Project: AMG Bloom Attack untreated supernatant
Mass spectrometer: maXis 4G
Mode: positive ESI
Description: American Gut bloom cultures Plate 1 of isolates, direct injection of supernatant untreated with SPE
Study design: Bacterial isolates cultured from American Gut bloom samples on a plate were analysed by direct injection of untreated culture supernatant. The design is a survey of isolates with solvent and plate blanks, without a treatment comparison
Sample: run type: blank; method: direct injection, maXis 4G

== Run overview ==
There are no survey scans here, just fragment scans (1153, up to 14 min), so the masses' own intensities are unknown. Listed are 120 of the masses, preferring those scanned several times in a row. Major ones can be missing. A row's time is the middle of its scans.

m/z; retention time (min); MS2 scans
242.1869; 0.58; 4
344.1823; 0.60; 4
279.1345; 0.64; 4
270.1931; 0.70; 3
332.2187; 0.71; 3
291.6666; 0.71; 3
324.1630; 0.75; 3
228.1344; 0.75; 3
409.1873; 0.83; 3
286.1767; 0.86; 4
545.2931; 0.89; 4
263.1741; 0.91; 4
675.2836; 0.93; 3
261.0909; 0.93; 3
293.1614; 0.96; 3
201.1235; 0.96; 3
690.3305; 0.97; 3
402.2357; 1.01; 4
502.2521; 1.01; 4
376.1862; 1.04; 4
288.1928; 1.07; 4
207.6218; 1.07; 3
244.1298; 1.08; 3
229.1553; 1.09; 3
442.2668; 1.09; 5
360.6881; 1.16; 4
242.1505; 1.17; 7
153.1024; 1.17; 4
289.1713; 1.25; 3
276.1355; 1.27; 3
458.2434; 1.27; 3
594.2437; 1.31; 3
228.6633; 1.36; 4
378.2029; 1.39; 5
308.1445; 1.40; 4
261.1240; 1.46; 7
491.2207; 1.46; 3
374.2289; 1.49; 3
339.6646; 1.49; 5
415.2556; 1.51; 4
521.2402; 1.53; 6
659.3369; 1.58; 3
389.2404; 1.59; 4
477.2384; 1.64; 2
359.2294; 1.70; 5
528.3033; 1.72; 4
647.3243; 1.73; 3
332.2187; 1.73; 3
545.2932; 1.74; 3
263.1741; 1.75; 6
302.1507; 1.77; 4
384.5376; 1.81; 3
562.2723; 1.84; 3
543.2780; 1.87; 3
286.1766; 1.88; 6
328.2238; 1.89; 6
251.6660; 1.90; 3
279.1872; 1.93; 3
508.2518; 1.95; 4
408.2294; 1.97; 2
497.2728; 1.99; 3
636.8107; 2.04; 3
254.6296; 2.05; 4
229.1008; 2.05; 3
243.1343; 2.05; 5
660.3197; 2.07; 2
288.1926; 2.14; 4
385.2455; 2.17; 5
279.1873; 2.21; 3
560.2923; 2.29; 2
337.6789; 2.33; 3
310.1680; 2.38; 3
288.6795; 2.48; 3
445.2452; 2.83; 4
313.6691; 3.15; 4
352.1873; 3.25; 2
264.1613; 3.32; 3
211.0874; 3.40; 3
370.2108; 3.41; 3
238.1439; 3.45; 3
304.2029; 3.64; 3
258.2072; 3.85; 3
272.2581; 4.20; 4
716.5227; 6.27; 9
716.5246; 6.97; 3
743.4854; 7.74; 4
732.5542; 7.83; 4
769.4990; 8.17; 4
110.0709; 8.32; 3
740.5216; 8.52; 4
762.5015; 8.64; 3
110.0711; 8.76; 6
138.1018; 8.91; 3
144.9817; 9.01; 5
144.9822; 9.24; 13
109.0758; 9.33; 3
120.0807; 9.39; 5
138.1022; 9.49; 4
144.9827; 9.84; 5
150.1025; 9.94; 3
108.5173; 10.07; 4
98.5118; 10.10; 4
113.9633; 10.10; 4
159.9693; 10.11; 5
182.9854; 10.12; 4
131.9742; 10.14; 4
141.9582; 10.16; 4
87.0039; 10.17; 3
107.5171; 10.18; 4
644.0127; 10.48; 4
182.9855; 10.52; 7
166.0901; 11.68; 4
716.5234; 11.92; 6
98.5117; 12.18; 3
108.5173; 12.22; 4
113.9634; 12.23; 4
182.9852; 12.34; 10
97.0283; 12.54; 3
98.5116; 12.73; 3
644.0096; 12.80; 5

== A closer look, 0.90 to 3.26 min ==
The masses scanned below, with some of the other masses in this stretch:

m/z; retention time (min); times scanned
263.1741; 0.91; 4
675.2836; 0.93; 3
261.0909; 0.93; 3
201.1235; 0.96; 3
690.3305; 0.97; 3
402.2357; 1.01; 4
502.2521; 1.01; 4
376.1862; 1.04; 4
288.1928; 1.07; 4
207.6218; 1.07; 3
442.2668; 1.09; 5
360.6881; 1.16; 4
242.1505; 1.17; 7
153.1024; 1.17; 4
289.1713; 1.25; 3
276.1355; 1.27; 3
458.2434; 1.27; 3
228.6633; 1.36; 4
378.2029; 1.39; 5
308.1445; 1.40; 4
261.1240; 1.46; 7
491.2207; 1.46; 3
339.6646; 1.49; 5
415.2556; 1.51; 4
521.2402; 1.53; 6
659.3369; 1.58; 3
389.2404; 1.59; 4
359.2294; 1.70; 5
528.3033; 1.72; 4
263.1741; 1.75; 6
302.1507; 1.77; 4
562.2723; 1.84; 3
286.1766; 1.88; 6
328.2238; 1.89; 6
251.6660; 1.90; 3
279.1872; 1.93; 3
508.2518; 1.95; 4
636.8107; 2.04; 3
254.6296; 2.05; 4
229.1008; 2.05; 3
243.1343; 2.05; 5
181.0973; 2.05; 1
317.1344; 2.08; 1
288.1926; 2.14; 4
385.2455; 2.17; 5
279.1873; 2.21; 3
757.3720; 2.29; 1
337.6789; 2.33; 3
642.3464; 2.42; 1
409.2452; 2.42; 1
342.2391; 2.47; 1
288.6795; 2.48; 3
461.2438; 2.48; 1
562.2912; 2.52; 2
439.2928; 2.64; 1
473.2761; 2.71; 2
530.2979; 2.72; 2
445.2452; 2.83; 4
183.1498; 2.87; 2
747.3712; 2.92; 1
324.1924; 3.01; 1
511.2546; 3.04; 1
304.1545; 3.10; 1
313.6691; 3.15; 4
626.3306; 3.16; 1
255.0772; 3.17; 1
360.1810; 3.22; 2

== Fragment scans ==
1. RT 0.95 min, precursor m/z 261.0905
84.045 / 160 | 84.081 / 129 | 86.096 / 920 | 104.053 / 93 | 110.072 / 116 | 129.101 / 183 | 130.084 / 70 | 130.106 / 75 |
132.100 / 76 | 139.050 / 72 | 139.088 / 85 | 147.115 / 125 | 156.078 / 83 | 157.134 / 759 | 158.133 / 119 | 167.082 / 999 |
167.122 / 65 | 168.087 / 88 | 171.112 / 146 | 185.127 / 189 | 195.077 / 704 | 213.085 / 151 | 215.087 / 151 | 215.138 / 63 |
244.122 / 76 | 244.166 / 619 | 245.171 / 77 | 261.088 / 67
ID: Likely formula C10H16N2O4S ([M+H]+, ion C10H17N2O4S+).
Candidates for C10H16N2O4S [M+H]+, with the chance of each:
  CSCCC1NC(=O)C(CCC(=O)O)NC1=O (in silico): 0.12
  PyroGlu-Met, CSCCC(NC(=O)C1CCC(=O)N1)C(=O)O: 0.04
  not listed: 0.84
Annotated peaks:
  m/z 84.045 C4H6NO+
  m/z 84.081 C5H10N+
  m/z 86.096 C5H12N+
  m/z 104.053 C4H10NS+
  m/z 139.050 C6H7N2O2+
  m/z 139.088 C7H11N2O+
  m/z 157.134 C8H17N2O+
  m/z 167.082 C8H11N2O2+ (loss of C2H6O2S)
  m/z 171.112 C8H15N2O2+ (loss of C2H2O2S)
  m/z 185.127 C9H17N2O2+ (loss of CO2S)
  m/z 195.077 C9H11N2O3+
  m/z 261.088 precursor

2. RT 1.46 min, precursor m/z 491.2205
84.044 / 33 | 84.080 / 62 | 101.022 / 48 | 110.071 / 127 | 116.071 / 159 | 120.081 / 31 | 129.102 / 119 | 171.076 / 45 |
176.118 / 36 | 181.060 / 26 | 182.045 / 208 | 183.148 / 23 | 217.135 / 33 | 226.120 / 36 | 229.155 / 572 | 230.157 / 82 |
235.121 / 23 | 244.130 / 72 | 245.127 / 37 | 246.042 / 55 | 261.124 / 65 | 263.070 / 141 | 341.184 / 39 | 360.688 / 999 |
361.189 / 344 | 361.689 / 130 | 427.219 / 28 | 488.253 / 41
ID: Likely formula C20H34N4O8S ([M+H]+, ion C20H35N4O8S+).
Annotated peaks:
  m/z 84.080 C5H10N+
  m/z 110.071 C5H8N3+
  m/z 116.071 C5H10NO2+
  m/z 129.102 C6H13N2O+
  m/z 171.076 C7H11N2O3+
  m/z 182.045 C8H8NO4+
  m/z 229.155 C11H21N2O3+
  m/z 244.130 C10H18N3O4+
  m/z 246.042 C9H12NO5S+
  m/z 261.124 C14H17N2O3+

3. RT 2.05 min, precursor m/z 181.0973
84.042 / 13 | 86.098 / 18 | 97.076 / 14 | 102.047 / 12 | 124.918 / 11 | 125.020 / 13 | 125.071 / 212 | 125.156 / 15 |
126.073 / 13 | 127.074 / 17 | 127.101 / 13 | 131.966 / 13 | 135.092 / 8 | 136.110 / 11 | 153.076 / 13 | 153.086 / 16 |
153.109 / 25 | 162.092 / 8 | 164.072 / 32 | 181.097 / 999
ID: Ion formula C9H13N2O2+; adduct and structure open. May be an in-source fragment.
Annotated peaks:
  m/z 97.076 C5H9N2+ (loss of C4H4O2)
  m/z 125.071 C6H9N2O+ (loss of C3H4O)
  m/z 164.072 C9H10NO2+ (loss of NH3)
  m/z 181.097 precursor

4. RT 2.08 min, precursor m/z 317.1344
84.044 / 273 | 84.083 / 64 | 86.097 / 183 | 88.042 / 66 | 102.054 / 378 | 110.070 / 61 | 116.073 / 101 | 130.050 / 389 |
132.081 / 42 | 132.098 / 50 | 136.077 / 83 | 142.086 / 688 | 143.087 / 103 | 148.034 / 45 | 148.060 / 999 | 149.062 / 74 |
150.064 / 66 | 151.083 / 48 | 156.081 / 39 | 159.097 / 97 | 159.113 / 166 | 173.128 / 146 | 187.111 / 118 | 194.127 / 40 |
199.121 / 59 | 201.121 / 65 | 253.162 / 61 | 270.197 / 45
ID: Likely formula C13H20N2O7 ([M+H]+, ion C13H21N2O7+). Class: Carboxylic acids and derivatives.
Annotated peaks:
  m/z 84.044 C4H6NO+
  m/z 86.097 C5H12N+
  m/z 102.054 C4H8NO2+
  m/z 130.050 C5H8NO3+
  m/z 132.081 C9H10N+
  m/z 142.086 C7H12NO2+
  m/z 148.060 C5H10NO4+
  m/z 159.113 C7H15N2O2+
  m/z 173.128 C8H17N2O2+

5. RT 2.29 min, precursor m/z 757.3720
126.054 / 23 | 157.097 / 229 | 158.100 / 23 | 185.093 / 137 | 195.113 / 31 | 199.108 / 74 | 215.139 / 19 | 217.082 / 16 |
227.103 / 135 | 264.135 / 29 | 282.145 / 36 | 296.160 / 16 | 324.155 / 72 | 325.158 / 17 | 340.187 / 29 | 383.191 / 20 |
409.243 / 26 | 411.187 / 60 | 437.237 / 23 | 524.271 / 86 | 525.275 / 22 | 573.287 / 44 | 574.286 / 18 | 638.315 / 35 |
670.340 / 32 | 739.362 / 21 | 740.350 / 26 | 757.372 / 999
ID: Likely formula C32H52N8O13 ([M+H]+, ion C32H53N8O13+). Class: Polypeptides.
Annotated peaks:
  m/z 126.054 C6H8NO2+
  m/z 157.097 C7H13N2O2+
  m/z 185.093 C8H13N2O3+
  m/z 195.113 C10H15N2O2+
  m/z 199.108 C9H15N2O3+
  m/z 215.139 C10H19N2O3+
  m/z 217.082 C8H13N2O5+
  m/z 264.135 C13H18N3O3+
  m/z 296.160 C14H22N3O4+
  m/z 638.315 C28H44N7O10+
  m/z 670.340 C29H48N7O11+ (loss of C3H5NO2)
  m/z 739.362 C32H51N8O12+ (loss of H2O)
  m/z 740.350 C32H50N7O13+ (loss of NH3)
  m/z 757.372 precursor

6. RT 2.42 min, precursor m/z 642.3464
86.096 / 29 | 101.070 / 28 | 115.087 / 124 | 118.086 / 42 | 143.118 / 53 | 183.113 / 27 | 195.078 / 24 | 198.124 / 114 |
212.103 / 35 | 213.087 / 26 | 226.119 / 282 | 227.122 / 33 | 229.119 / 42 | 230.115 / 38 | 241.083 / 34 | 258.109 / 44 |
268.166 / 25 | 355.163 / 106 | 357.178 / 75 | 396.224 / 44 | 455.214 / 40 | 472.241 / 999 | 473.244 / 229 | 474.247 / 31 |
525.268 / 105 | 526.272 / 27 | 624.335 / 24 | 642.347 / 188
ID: Likely formula C28H47N7O10 ([M+H]+, ion C28H48N7O10+). Class: Polypeptides.
Candidates for C28H47N7O10 [M+H]+, with the chance of each:
  CCC(C)C(NC(=O)CN)C(=O)N1CCCC1C(=O)NC(CCC(N)=O)C(=O)NC(CCC(=O)O)C(=O)NC(C(=O)O)C(C)C (in silico): 0.10
  not listed: 0.90
Annotated peaks:
  m/z 115.087 C5H11N2O+
  m/z 118.086 C5H12NO2+
  m/z 143.118 C7H15N2O+
  m/z 198.124 C9H16N3O2+
  m/z 226.119 C10H16N3O3+
  m/z 642.347 precursor

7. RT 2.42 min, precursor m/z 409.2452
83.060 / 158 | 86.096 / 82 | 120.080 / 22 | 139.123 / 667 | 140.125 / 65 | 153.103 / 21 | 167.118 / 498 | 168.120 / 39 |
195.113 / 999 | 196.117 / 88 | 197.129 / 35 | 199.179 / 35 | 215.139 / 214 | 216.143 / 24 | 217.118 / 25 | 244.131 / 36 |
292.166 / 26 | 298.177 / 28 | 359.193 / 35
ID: Likely formula C20H32N4O5 ([M+H]+, ion C20H33N4O5+). Class: Carboxylic acids and derivatives.
Candidates for C20H32N4O5 [M+H]+, with the chance of each:
  CC(C)C(NC(=O)C1CCCN1C(=O)C1CCCN1C(=O)C1CCCN1)C(=O)O (in silico): 0.07
  CC(C)C(NC(=O)C1CCCN1C(=O)C1CCCN1)C(=O)N1CCCC1C(=O)O (in silico): 0.05
  not listed: 0.88
Annotated peaks:
  m/z 83.060 C4H7N2+
  m/z 86.096 C5H12N+
  m/z 139.123 C8H15N2+
  m/z 167.118 C9H15N2O+
  m/z 195.113 C10H15N2O2+
  m/z 215.139 C10H19N2O3+

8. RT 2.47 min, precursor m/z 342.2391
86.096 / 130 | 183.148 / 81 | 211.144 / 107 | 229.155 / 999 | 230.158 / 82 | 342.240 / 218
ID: C17H31N3O4, seen as [M+H]+. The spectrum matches diprotin A, CCC(C)C(N)C(=O)N1CCCC1C(=O)NC(C(=O)O)C(C)CC (MSI level 2). No standard was run, so an isomer is possible. Belongs to Carboxylic acids and derivatives.
Annotated peaks:
  m/z 86.096 C5H12N+
  m/z 183.148 C10H19N2O+
  m/z 211.144 C11H19N2O2+
  m/z 229.155 C11H21N2O3+
  m/z 342.240 precursor

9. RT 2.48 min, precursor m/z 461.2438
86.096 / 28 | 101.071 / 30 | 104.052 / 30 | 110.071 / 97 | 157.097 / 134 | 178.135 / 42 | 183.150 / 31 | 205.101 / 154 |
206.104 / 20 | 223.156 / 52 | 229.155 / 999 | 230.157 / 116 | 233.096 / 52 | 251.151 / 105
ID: Ion formula C20H37N4O6S+; adduct and structure open. Class: Carboxylic acids and derivatives.
Annotated peaks:
  m/z 110.071 C5H8N3+
  m/z 157.097 C7H13N2O2+
  m/z 178.135 C10H16N3+
  m/z 223.156 C11H19N4O+
  m/z 229.155 C11H21N2O3+
  m/z 251.151 C12H19N4O2+

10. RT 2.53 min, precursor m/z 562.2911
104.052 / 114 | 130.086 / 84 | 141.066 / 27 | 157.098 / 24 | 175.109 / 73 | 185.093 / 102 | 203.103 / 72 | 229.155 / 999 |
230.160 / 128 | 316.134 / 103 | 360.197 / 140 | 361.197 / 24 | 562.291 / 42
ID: Likely formula C24H43N5O8S ([M+H]+, ion C24H44N5O8S+).
Annotated peaks:
  m/z 104.052 C4H10NS+
  m/z 130.086 C6H12NO2+
  m/z 175.109 C7H15N2O3+
  m/z 185.093 C8H13N2O3+
  m/z 203.103 C8H15N2O4+
  m/z 229.155 C11H21N2O3+
  m/z 562.291 precursor

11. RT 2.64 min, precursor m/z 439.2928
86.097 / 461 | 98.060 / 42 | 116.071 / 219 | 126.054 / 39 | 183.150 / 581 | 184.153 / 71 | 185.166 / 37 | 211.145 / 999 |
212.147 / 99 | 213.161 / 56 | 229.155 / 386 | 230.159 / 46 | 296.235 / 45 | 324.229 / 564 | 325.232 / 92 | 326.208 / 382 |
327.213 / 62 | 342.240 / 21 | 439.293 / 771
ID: Likely formula C22H38N4O5 ([M+H]+, ion C22H39N4O5+). Class: Polypeptides.
Candidates for C22H38N4O5 [M+H]+, with the chance of each:
  CC(C)CC(N)C(=O)N1CCCC1C(=O)NC(CC(C)C)C(=O)N1CCCC1C(=O)O (in silico): 0.07
  CCC(C)C(N)C(=O)N1CCCC1C(=O)NC(CC(C)C)C(=O)N1CCCC1C(=O)O (in silico): 0.04
  CCC(C)C(NC(=O)C1CCCN1C(=O)C(N)CC(C)C)C(=O)N1CCCC1C(=O)O (in silico): 0.03
  not listed: 0.86
Annotated peaks:
  m/z 86.097 C5H12N+
  m/z 98.060 C5H8NO+
  m/z 116.071 C5H10NO2+
  m/z 183.150 C10H19N2O+
  m/z 211.145 C11H19N2O2+
  m/z 213.161 C11H21N2O2+
  m/z 229.155 C11H21N2O3+
  m/z 296.235 C21H30N+
  m/z 324.229 C17H30N3O3+
  m/z 326.208 C16H28N3O4+
  m/z 439.293 precursor

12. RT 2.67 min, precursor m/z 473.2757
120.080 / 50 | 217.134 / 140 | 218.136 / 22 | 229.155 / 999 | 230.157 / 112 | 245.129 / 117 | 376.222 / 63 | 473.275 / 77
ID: Likely formula C25H36N4O5 ([M+H]+, ion C25H37N4O5+). Class: Polypeptides.
Candidates for C25H36N4O5 [M+H]+, with the chance of each:
  CCC(C)C(NC(=O)C1CCCN1C(=O)C(Cc1ccccc1)NC(=O)C1CCCN1)C(=O)O (in silico): 0.19
  CC(C)CC(NC(=O)C1CCCN1C(=O)C(Cc1ccccc1)NC(=O)C1CCCN1)C(=O)O (in silico): 0.03
  not listed: 0.78
Annotated peaks:
  m/z 120.080 C8H10N+
  m/z 217.134 C13H17N2O+
  m/z 229.155 C11H21N2O3+
  m/z 245.129 C14H17N2O2+
  m/z 376.222 C20H30N3O4+ (loss of C5H7NO)
  m/z 473.275 precursor

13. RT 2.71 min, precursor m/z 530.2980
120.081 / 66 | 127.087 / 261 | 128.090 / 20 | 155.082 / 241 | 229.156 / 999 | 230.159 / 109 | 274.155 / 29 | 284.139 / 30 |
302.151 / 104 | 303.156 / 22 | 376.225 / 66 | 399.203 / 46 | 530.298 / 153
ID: Likely formula C27H39N5O6 ([M+H]+, ion C27H40N5O6+). Class: Polypeptides.
Candidates for C27H39N5O6 [M+H]+, with the chance of each:
  CCC(C)C(NC(=O)C1CCCN1C(=O)C(Cc1ccccc1)NC(=O)C1CCCN1C(=O)CN)C(=O)O: 0.49
  CC(C)CC(NC(=O)C1CCCN1C(=O)C(Cc1ccccc1)NC(=O)C1CCCN1C(=O)CN)C(=O)O: 0.21
  not listed: 0.30
Annotated peaks:
  m/z 120.081 C8H10N+
  m/z 127.087 C6H11N2O+
  m/z 155.082 C7H11N2O2+
  m/z 229.156 C11H21N2O3+
  m/z 399.203 C21H27N4O4+
  m/z 530.298 precursor

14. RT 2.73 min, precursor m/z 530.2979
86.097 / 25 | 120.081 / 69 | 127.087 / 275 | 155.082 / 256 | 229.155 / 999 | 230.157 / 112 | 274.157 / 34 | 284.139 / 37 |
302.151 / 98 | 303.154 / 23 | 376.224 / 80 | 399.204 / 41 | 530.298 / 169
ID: Likely formula C27H39N5O6 ([M+H]+, ion C27H40N5O6+). Class: Polypeptides.
Candidates for C27H39N5O6 [M+H]+, with the chance of each:
  CCC(C)C(NC(=O)C1CCCN1C(=O)C(Cc1ccccc1)NC(=O)C1CCCN1C(=O)CN)C(=O)O: 0.49
  CC(C)CC(NC(=O)C1CCCN1C(=O)C(Cc1ccccc1)NC(=O)C1CCCN1C(=O)CN)C(=O)O: 0.21
  not listed: 0.30
Annotated peaks:
  m/z 120.081 C8H10N+
  m/z 127.087 C6H11N2O+
  m/z 155.082 C7H11N2O2+
  m/z 229.155 C11H21N2O3+
  m/z 376.224 C20H30N3O4+
  m/z 530.298 precursor

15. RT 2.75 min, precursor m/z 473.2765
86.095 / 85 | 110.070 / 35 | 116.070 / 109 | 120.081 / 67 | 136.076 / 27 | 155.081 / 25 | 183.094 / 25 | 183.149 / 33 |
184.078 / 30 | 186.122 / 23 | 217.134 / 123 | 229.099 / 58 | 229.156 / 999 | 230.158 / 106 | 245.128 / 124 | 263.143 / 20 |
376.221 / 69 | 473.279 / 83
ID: Likely formula C25H36N4O5 ([M+H]+, ion C25H37N4O5+). Class: Polypeptides.
Candidates for C25H36N4O5 [M+H]+, with the chance of each:
  CCC(C)C(NC(=O)C1CCCN1C(=O)C(Cc1ccccc1)NC(=O)C1CCCN1)C(=O)O (in silico): 0.19
  CC(C)CC(NC(=O)C1CCCN1C(=O)C(Cc1ccccc1)NC(=O)C1CCCN1)C(=O)O (in silico): 0.03
  not listed: 0.78
Annotated peaks:
  m/z 86.095 C5H12N+
  m/z 116.070 C5H10NO2+
  m/z 120.081 C8H10N+
  m/z 217.134 C13H17N2O+
  m/z 229.156 C11H21N2O3+
  m/z 245.128 C14H17N2O2+
  m/z 376.221 C20H30N3O4+ (loss of C5H7NO)
  m/z 473.279 precursor

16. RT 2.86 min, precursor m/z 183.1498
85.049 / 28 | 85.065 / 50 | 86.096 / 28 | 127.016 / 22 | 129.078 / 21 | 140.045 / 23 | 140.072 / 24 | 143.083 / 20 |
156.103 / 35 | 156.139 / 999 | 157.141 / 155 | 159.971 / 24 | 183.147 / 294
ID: Likely formula C10H18N2O ([M+H]+, ion C10H19N2O+).
Annotated peaks:
  m/z 85.065 C5H9O+ (loss of C5H10N2)
  m/z 156.139 C9H18NO+ (loss of HCN)
  m/z 183.147 precursor

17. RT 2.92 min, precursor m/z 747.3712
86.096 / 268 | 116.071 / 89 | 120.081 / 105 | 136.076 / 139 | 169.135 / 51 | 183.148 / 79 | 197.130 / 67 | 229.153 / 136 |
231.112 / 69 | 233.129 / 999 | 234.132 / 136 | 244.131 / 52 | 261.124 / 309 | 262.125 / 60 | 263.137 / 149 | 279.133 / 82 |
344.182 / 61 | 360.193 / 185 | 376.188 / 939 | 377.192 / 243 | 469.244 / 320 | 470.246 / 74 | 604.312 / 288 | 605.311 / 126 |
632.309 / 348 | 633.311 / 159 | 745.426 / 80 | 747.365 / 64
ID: Likely formula C39H50N6O9 ([M+H]+, ion C39H51N6O9+). Class: Polypeptides.
Candidates for C39H50N6O9 [M+H]+, with the chance of each:
  CC(C)CC(NC(=O)C(Cc1ccccc1)NC(=O)C1CCC(=O)N1)C(=O)N1CCCC1C(=O)NC(Cc1ccc(O)cc1)C(=O)N1CCCC1C(=O)O (in silico): 0.16
  not listed: 0.84
Annotated peaks:
  m/z 86.096 C5H12N+
  m/z 116.071 C5H10NO2+
  m/z 120.081 C8H10N+
  m/z 136.076 C8H10NO+
  m/z 183.148 C10H19N2O+
  m/z 231.112 C13H15N2O2+
  m/z 233.129 C13H17N2O2+
  m/z 261.124 C14H17N2O3+
  m/z 344.182 C15H26N3O6+
  m/z 360.193 C19H26N3O4+
  m/z 376.188 C19H26N3O5+
  m/z 604.312 C33H42N5O6+
  m/z 632.309 C34H42N5O7+
  m/z 747.365 precursor

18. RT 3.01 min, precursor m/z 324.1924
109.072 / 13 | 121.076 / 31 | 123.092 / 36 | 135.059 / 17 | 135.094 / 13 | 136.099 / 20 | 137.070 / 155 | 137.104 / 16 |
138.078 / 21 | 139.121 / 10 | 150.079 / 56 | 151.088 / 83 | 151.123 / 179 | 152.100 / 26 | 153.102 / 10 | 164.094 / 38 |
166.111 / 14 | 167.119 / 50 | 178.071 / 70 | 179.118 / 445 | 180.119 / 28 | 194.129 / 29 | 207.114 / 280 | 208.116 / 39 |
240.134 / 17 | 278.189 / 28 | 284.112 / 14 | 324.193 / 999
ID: Likely formula C16H25N3O4 ([M+H]+, ion C16H26N3O4+). Class: Carboxylic acids and derivatives.
Annotated peaks:
  m/z 121.076 C7H9N2+
  m/z 123.092 C7H11N2+
  m/z 137.070 C7H9N2O+
  m/z 150.079 C8H10N2O+•
  m/z 151.123 C9H15N2+
  m/z 179.118 C10H15N2O+
  m/z 194.129 C10H16N3O+
  m/z 324.193 precursor

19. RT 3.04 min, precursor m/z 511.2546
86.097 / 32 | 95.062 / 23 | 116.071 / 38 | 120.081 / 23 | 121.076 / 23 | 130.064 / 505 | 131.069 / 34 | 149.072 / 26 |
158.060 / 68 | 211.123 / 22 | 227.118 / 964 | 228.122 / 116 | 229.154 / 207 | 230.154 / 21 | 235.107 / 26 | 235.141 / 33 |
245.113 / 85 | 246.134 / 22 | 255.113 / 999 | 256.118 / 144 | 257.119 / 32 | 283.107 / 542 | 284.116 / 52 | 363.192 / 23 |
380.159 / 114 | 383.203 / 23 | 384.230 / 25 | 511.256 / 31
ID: Likely formula C27H34N4O6 ([M+H]+, ion C27H35N4O6+).
Annotated peaks:
  m/z 158.060 C10H8NO+
  m/z 227.118 C14H15N2O+
  m/z 229.154 C11H21N2O3+
  m/z 245.113 C10H17N2O5+
  m/z 255.113 C15H15N2O2+
  m/z 283.107 C16H15N2O3+
  m/z 380.159 C21H22N3O4+
  m/z 511.256 precursor

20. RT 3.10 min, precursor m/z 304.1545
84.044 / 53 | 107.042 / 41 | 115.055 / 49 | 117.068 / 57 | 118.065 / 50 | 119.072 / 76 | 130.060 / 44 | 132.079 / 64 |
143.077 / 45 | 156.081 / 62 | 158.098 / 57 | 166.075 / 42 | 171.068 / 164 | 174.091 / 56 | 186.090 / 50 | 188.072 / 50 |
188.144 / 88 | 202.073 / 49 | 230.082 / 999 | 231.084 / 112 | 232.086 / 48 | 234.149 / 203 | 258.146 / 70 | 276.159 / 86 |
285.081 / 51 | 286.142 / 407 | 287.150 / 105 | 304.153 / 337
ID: Likely formula C17H21NO4 ([M+H]+, ion C17H22NO4+).
Annotated peaks:
  m/z 84.044 C4H6NO+
  m/z 115.055 C9H7+
  m/z 118.065 C8H8N+
  m/z 156.081 C11H10N+
  m/z 171.068 C11H9NO+•
  m/z 174.091 C11H12NO+
  m/z 186.090 C12H12NO+
  m/z 188.144 C13H18N+
  m/z 230.082 C13H12NO3+ (loss of C4H10O)
  m/z 234.149 C14H20NO2+ (loss of C3H2O2)
  m/z 276.159 C16H22NO3+ (loss of CO)
  m/z 286.142 C17H20NO3+ (loss of H2O)
  m/z 287.150 C17H21NO3+•
  m/z 304.153 precursor

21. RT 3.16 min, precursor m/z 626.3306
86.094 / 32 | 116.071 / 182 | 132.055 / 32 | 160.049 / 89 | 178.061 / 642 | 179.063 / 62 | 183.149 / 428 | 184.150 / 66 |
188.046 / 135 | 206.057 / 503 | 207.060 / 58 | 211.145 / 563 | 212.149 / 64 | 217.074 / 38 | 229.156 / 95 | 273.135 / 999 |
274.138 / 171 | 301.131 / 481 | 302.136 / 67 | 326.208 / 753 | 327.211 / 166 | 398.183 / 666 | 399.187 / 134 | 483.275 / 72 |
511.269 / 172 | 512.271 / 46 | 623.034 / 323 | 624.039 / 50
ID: Likely formula C31H43N7O7 ([M+H]+, ion C31H44N7O7+). Class: Carboxylic acids and derivatives.
Annotated peaks:
  m/z 116.071 C5H10NO2+
  m/z 178.061 C8H8N3O2+
  m/z 183.149 C10H19N2O+
  m/z 206.057 C9H8N3O3+
  m/z 211.145 C11H19N2O2+
  m/z 229.156 C11H21N2O3+
  m/z 273.135 C14H17N4O2+
  m/z 398.183 C20H24N5O4+

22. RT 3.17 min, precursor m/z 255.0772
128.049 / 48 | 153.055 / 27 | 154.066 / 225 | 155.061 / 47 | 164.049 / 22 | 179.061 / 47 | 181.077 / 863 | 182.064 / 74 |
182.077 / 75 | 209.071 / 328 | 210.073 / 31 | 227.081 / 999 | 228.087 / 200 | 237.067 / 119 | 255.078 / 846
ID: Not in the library, but it fragments like 11-Hydroxycanthin-6-one (O=c1cccc2c1c1cc[nH]c3ccc(=O)n2c31) offset by +18.0106 = +H2O. That gives C14H11N2O3+. The link is tentative.
Annotated peaks:
  m/z 128.049 C9H6N+
  m/z 155.061 C10H7N2+
  m/z 179.061 C12H7N2+ (loss of C2H4O3)
  m/z 181.077 C12H9N2+ (loss of C2H2O3)
  m/z 209.071 C13H9N2O+ (loss of CH2O2)
  m/z 227.081 C13H11N2O2+ (loss of CO)
  m/z 237.067 C14H9N2O2+ (loss of H2O)
  m/z 255.078 precursor

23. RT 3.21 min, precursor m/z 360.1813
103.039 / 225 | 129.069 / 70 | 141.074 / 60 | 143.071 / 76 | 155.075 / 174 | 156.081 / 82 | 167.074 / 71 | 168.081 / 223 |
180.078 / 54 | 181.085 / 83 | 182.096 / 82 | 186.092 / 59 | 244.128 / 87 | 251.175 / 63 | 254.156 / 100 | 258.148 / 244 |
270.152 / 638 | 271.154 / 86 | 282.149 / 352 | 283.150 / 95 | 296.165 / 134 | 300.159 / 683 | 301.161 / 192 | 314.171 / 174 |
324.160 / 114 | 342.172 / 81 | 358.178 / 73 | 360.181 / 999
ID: Likely formula C20H25NO5 ([M+H]+, ion C20H26NO5+).
Annotated peaks:
  m/z 103.039 C4H7O3+
  m/z 129.069 C10H9+
  m/z 143.071 C7H11O3+
  m/z 167.074 C12H9N+•
  m/z 168.081 C12H10N+
  m/z 181.085 C10H13O3+
  m/z 182.096 C13H12N+
  m/z 186.092 C12H12NO+
  m/z 258.148 C16H20NO2+
  m/z 282.149 C18H20NO2+ (loss of C2H6O3)
  m/z 296.165 C19H22NO2+ (loss of CH2O2 + H2O)
  m/z 300.159 C18H22NO3+ (loss of C2H4O2)
  m/z 324.160 C20H22NO3+ (loss of 2 H2O)

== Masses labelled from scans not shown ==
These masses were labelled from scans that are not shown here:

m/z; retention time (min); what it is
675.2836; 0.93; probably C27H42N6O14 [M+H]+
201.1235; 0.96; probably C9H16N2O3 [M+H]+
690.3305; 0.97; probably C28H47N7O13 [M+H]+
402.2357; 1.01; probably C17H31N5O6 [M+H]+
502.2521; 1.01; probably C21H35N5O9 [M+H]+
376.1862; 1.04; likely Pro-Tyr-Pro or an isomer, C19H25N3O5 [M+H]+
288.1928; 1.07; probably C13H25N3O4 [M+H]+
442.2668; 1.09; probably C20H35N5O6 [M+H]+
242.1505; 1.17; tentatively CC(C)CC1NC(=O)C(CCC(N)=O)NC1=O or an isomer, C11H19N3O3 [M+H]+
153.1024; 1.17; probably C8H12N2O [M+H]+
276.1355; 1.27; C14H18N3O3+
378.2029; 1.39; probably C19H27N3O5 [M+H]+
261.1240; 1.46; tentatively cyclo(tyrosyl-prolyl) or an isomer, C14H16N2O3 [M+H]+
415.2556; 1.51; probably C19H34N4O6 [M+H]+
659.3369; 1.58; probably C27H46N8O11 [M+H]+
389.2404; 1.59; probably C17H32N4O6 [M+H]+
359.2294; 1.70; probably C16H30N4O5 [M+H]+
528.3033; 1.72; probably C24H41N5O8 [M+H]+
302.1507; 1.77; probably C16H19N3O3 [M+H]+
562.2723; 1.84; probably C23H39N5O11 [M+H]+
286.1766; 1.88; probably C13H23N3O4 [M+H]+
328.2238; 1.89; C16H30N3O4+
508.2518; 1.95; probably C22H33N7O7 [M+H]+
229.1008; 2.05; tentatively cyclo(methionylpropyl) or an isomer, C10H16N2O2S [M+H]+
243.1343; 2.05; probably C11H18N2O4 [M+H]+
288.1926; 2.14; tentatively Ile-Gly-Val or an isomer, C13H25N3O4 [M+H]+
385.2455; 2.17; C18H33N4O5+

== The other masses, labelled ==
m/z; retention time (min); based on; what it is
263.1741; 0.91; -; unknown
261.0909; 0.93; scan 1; probably C10H16N2O4S [M+H]+
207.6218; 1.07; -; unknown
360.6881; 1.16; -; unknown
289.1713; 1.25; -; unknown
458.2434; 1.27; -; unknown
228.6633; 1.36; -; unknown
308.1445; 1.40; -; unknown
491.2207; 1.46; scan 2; probably C20H34N4O8S [M+H]+
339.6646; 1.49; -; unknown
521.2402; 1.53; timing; probably [2M+H]+ of the molecule that gives 261.1240 (tentatively cyclo(tyrosyl-prolyl) or an isomer)
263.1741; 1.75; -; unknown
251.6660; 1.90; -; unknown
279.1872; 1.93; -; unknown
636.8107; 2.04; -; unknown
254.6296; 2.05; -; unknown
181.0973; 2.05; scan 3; C9H13N2O2+
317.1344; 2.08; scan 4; probably C13H20N2O7 [M+H]+
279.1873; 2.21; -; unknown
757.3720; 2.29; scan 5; probably C32H52N8O13 [M+H]+
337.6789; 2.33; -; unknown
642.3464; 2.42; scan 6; probably C28H47N7O10 [M+H]+
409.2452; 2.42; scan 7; probably C20H32N4O5 [M+H]+
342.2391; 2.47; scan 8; putatively diprotin A or an isomer, C17H31N3O4 [M+H]+
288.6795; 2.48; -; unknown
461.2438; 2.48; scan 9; C20H37N4O6S+
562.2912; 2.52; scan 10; probably C24H43N5O8S [M+H]+
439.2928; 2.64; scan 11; probably C22H38N4O5 [M+H]+
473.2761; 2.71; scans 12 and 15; probably C25H36N4O5 [M+H]+
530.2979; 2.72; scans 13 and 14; probably C27H39N5O6 [M+H]+
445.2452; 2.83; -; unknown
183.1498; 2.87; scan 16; probably C10H18N2O [M+H]+
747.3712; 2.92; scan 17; probably C39H50N6O9 [M+H]+
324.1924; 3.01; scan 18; probably C16H25N3O4 [M+H]+
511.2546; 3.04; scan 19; probably C27H34N4O6 [M+H]+
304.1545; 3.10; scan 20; probably C17H21NO4 [M+H]+
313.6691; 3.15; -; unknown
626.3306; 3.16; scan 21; probably C31H43N7O7 [M+H]+
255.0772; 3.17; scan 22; C14H11N2O3+
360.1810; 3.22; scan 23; probably C20H25NO5 [M+H]+

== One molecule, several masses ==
- At 1.46 min, 2 masses probably come from one molecule, tentatively cyclo(tyrosyl-prolyl) or an isomer (C14H16N2O3): 261.1240 [M+H]+ and 521.2402 [2M+H]+.